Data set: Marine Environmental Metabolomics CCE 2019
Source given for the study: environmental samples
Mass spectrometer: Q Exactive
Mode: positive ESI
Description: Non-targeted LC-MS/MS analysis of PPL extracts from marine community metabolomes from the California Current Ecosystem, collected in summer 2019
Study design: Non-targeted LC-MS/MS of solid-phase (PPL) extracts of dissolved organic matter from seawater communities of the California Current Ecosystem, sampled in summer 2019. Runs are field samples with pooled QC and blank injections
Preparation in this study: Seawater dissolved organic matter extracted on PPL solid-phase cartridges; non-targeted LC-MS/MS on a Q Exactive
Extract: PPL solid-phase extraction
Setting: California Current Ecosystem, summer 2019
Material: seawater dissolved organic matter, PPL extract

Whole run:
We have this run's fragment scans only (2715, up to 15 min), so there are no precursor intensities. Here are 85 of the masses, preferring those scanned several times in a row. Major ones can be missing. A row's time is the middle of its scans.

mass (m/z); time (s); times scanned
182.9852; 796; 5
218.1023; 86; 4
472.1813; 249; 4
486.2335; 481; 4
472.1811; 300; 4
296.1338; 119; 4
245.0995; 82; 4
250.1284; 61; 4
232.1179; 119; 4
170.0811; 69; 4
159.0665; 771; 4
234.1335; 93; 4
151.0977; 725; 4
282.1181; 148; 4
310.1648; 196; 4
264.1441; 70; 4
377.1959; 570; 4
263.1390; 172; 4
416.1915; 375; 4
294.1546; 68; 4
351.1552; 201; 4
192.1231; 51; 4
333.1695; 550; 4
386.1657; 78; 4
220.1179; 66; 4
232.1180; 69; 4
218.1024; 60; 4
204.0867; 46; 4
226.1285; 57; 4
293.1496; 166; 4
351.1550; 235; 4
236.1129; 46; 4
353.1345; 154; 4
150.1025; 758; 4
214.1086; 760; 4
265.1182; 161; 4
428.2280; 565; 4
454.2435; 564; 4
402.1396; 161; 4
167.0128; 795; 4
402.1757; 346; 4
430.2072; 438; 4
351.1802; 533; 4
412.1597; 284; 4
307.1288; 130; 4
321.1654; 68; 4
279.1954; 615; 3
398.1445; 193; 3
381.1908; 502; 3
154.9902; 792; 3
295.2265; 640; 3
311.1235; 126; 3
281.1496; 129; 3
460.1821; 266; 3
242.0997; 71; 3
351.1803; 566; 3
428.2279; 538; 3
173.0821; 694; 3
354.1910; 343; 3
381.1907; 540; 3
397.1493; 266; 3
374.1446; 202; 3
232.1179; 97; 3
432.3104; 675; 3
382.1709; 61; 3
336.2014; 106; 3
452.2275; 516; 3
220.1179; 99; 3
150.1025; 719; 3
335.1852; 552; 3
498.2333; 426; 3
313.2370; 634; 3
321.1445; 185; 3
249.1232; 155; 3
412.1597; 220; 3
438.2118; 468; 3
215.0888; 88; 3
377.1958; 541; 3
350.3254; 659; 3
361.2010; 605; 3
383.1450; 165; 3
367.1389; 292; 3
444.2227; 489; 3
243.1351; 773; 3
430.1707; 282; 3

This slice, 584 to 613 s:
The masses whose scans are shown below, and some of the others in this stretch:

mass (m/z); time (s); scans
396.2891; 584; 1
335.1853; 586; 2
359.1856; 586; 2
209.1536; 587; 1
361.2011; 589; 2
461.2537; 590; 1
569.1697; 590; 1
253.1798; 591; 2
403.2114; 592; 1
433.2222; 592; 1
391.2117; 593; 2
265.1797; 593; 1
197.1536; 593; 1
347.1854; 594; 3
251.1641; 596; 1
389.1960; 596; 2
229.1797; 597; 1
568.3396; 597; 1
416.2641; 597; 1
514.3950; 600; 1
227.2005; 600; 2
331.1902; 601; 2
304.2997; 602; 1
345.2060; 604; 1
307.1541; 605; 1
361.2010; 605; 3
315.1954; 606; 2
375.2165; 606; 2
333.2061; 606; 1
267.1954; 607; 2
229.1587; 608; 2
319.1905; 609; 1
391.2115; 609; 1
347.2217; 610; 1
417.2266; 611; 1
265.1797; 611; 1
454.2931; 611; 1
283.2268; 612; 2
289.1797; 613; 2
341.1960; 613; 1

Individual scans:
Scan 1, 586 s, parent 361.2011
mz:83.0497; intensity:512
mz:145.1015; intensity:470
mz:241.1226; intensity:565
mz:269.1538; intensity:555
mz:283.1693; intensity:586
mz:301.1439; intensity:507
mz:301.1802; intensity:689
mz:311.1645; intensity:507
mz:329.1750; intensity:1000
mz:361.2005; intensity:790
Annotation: The ion is C21H29O5+.
Annotated peaks: 361.2005 precursor; 329.1750 C20H25O4+ (loss of CH4O); 311.1645 C20H23O3+; 301.1802 C19H25O3+ (loss of C2H4O2); 301.1439 C18H21O4+ (loss of C3H8O); 283.1693 C19H23O2+ (loss of C2H6O3); 269.1538 C18H21O2+ (loss of C3H8O3); 241.1226 C16H17O2+; 145.1015 C11H13+; 83.0497 C5H7O+

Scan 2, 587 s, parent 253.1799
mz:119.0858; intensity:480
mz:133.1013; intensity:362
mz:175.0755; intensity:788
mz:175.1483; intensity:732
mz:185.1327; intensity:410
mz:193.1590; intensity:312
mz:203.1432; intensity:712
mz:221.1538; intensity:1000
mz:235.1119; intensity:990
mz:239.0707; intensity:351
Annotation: The ion is C15H25O3+.
Annotated peaks: 221.1538 C14H21O2+ (loss of CH4O); 203.1432 C14H19O+; 193.1590 C13H21O+ (loss of C2H4O2); 185.1327 C14H17+; 175.1483 C13H19+ (loss of C2H6O3); 133.1013 C10H13+; 119.0858 C9H11+

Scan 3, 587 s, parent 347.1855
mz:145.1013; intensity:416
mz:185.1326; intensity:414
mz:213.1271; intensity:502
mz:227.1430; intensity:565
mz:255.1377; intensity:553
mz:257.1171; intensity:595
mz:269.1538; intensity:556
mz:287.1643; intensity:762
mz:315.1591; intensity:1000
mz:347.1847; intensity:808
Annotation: The ion is C20H27O5+.
Annotated peaks: 347.1847 precursor; 315.1591 C19H23O4+ (loss of CH4O); 287.1643 C18H23O3+ (loss of C2H4O2); 269.1538 C18H21O2+ (loss of C2H6O3); 257.1171 C16H17O3+ (loss of C4H10O2); 227.1430 C16H19O+; 213.1271 C15H17O+; 185.1326 C14H17+; 145.1013 C11H13+

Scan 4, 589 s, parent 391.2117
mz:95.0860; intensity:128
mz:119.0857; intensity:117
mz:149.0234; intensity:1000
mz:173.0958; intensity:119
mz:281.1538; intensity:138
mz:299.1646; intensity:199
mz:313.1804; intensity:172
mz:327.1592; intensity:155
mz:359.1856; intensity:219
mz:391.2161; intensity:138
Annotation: The ion is C22H31O6+.
Annotated peaks: 391.2161 precursor; 359.1856 C21H27O5+ (loss of CH4O); 327.1592 C20H23O4+; 313.1804 C20H25O3+ (loss of C2H6O3); 299.1646 C19H23O3+ (loss of C3H8O3); 281.1538 C19H21O2+; 173.0958 C12H13O+; 149.0234 C8H5O3+; 119.0857 C9H11+; 95.0860 C7H11+

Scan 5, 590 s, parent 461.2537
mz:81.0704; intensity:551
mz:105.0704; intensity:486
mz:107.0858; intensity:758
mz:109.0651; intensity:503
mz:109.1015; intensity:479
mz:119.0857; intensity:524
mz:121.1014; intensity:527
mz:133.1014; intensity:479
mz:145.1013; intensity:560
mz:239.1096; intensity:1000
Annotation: The ion is C26H37O7+.
Annotated peaks: 145.1013 C11H13+; 133.1014 C10H13+; 121.1014 C9H13+; 119.0857 C9H11+; 109.1015 C8H13+; 109.0651 C7H9O+; 107.0858 C8H11+; 105.0704 C8H9+; 81.0704 C6H9+

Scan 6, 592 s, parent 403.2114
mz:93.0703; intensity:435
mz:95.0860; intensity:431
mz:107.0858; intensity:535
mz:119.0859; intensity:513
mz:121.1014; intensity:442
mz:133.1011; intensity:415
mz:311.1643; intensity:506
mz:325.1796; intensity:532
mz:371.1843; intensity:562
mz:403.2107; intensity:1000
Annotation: The ion is C23H31O6+.
Annotated peaks: 403.2107 precursor; 325.1796 C21H25O3+ (loss of C2H6O3); 311.1643 C20H23O3+ (loss of C3H8O3); 133.1011 C10H13+; 121.1014 C9H13+; 119.0859 C9H11+; 107.0858 C8H11+; 95.0860 C7H11+; 93.0703 C7H9+

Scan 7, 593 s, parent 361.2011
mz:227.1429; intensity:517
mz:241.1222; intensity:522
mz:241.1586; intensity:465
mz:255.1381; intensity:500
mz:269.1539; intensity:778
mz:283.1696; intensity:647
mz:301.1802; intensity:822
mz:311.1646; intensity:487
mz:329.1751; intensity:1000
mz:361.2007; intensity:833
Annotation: The ion is C21H29O5+.
Annotated peaks: 361.2007 precursor; 329.1751 C20H25O4+ (loss of CH4O); 311.1646 C20H23O3+; 301.1802 C19H25O3+ (loss of C2H4O2); 283.1696 C19H23O2+ (loss of C2H6O3); 269.1539 C18H21O2+ (loss of C3H8O3); 255.1381 C17H19O2+; 241.1586 C17H21O+; 241.1222 C16H17O2+; 227.1429 C16H19O+

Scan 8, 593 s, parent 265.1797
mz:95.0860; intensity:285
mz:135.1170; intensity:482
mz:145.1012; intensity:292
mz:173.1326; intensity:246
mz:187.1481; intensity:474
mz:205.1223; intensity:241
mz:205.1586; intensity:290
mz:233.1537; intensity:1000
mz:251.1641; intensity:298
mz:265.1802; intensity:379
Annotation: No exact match. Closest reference: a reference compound, COC(=O)C1=CC(O)C23OOC1CC2(C)CCC3C(C)C ([M+H-2H2O]+ 261.1485), shifted by +4.0313 (+H4). That gives C16H25O3+. Treat the relationship as a lead only.
Annotated peaks: 265.1802 precursor; 251.1641 C15H23O3+ (loss of CH2); 233.1537 C15H21O2+ (loss of CH4O); 205.1586 C14H21O+ (loss of C2H4O2); 187.1481 C14H19+ (loss of C2H6O3); 173.1326 C13H17+ (loss of C3H8O3); 145.1012 C11H13+; 135.1170 C10H15+; 95.0860 C7H11+

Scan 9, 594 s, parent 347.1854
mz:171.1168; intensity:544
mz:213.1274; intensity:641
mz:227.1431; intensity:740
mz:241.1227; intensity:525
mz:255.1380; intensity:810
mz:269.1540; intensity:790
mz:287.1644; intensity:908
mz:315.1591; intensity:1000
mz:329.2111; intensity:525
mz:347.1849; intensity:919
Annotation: The ion is C20H27O5+.
Annotated peaks: 347.1849 precursor; 315.1591 C19H23O4+ (loss of CH4O); 287.1644 C18H23O3+ (loss of C2H4O2); 269.1540 C18H21O2+ (loss of C2H6O3); 255.1380 C17H19O2+ (loss of C3H8O3); 241.1227 C16H17O2+; 227.1431 C16H19O+; 213.1274 C15H17O+; 171.1168 C13H15+

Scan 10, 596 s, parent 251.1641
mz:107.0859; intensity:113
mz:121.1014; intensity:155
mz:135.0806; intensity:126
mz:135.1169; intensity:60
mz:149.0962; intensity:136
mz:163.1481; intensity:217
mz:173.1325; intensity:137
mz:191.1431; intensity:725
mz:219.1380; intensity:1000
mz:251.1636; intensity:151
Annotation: The ion is C15H23O3+.
Annotated peaks: 251.1636 precursor; 219.1380 C14H19O2+ (loss of CH4O); 191.1431 C13H19O+ (loss of C2H4O2); 173.1325 C13H17+ (loss of C2H6O3); 163.1481 C12H19+ (loss of C3H4O3); 149.0962 C10H13O+; 135.1169 C10H15+; 135.0806 C9H11O+; 121.1014 C9H13+; 107.0859 C8H11+

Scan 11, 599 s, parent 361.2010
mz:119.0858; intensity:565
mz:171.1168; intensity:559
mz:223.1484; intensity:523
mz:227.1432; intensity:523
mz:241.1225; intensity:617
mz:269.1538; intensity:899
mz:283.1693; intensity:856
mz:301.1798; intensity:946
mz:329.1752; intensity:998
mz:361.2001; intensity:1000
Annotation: The ion is C21H29O5+.
Annotated peaks: 361.2001 precursor; 329.1752 C20H25O4+ (loss of CH4O); 301.1798 C19H25O3+ (loss of C2H4O2); 283.1693 C19H23O2+ (loss of C2H6O3); 269.1538 C18H21O2+ (loss of C3H8O3); 241.1225 C16H17O2+; 227.1432 C16H19O+; 223.1484 C17H19+; 171.1168 C13H15+; 119.0858 C9H11+

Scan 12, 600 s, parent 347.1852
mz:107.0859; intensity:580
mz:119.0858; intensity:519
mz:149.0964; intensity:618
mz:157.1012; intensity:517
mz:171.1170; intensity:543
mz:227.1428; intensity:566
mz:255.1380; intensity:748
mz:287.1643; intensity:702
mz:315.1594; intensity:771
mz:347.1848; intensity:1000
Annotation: The ion is C20H27O5+.
Annotated peaks: 347.1848 precursor; 315.1594 C19H23O4+ (loss of CH4O); 287.1643 C18H23O3+ (loss of C2H4O2); 255.1380 C17H19O2+ (loss of C3H8O3); 171.1170 C13H15+; 157.1012 C12H13+; 149.0964 C10H13O+; 119.0858 C9H11+; 107.0859 C8H11+

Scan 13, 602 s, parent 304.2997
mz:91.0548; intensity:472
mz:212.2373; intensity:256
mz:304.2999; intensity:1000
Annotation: The ion is C21H38N+. Class: Benzene and substituted derivatives.
Annotated peaks: 304.2999 precursor; 212.2373 C14H30N+ (loss of C7H8); 91.0548 C7H7+

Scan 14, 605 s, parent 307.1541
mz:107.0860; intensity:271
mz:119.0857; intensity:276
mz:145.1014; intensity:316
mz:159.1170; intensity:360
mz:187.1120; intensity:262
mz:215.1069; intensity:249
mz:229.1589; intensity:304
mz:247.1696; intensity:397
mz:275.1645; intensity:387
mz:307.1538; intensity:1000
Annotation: The ion is C17H23O5+. This ion alone may not settle the call.
Annotated peaks: 307.1538 precursor; 229.1589 C16H21O+ (loss of CH2O4); 215.1069 C14H15O2+ (loss of C3H8O3); 187.1120 C13H15O+; 159.1170 C12H15+; 145.1014 C11H13+; 119.0857 C9H11+; 107.0860 C8H11+

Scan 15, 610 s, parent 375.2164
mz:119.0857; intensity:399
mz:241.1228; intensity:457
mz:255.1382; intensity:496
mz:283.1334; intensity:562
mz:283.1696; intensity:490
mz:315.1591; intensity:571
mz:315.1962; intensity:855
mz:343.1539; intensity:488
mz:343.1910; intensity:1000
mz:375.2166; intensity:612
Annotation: The ion is C22H31O5+.
Annotated peaks: 375.2166 precursor; 343.1910 C21H27O4+ (loss of CH4O); 315.1962 C20H27O3+ (loss of C2H4O2); 315.1591 C19H23O4+ (loss of C3H8O); 283.1696 C19H23O2+ (loss of C3H8O3); 255.1382 C17H19O2+; 241.1228 C16H17O2+; 119.0857 C9H11+

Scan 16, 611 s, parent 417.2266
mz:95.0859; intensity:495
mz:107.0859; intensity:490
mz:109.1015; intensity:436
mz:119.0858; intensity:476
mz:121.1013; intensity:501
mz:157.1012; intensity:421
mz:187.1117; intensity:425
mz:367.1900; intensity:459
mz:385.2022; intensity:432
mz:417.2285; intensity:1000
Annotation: The ion is C24H33O6+.
Annotated peaks: 417.2285 precursor; 385.2022 C23H29O5+ (loss of CH4O); 187.1117 C13H15O+; 157.1012 C12H13+; 121.1013 C9H13+; 119.0858 C9H11+; 109.1015 C8H13+; 107.0859 C8H11+; 95.0859 C7H11+

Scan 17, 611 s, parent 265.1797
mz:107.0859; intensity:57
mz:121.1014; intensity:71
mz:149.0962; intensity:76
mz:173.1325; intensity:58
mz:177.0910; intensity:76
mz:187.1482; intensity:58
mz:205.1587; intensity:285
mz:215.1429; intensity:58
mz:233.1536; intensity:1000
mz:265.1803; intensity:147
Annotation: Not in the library, but it fragments like 9a-hydroxy-3,4a,5-trimethyl-5,6,7,8,8a,9-hexahydro-4H-benzo[f][1]benzofuran-2-one (CC1=C2CC3(C)C(C)CCCC3CC2(O)OC1=O) offset by +14.0157 = +CH2. That gives C16H24O3 ([M+H]+). Treat the relationship as a lead only.
Annotated peaks: 265.1803 precursor; 233.1536 C15H21O2+ (loss of CH4O); 215.1429 C15H19O+; 205.1587 C14H21O+ (loss of C2H4O2); 187.1482 C14H19+ (loss of C2H6O3); 177.0910 C11H13O2+ (loss of C5H12O); 173.1325 C13H17+ (loss of C3H8O3); 149.0962 C10H13O+; 121.1014 C9H13+; 107.0859 C8H11+

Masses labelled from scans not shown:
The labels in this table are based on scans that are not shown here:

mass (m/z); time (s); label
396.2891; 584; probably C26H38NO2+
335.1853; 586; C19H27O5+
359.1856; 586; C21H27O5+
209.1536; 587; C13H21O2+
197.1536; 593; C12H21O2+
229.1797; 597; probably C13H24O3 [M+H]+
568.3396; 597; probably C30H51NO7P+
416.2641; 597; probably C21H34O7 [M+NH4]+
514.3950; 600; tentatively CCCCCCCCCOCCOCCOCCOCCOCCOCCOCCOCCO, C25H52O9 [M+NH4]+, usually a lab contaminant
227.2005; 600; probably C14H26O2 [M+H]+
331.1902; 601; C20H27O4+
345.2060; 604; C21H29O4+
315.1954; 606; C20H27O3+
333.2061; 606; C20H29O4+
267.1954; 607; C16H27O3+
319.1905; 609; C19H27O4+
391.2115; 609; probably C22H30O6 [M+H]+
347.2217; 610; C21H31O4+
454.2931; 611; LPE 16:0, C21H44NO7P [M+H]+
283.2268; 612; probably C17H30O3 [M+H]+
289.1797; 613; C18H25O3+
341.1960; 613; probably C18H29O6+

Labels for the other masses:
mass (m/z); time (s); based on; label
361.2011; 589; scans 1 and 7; C21H29O5+
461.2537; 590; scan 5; C26H37O7+
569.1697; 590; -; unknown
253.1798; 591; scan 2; C15H25O3+
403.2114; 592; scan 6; C23H31O6+
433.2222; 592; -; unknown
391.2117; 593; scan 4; C22H31O6+
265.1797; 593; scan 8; C16H25O3+
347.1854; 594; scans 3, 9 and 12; C20H27O5+
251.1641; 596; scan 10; C15H23O3+
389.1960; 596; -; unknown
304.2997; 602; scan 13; C21H38N+
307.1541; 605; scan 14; probably C17H23O5+
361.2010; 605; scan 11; C21H29O5+
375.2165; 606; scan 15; C22H31O5+
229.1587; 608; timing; probably [M+H-2H2O]+ of the molecule that gives 265.1797 (C16H24O3)
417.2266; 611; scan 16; C24H33O6+
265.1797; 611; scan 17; probably C16H24O3 [M+H]+

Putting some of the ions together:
- At 611 s, 2 masses probably come from one molecule, C16H24O3: 265.1797 [M+H]+ and 229.1587 [M+H-2H2O]+.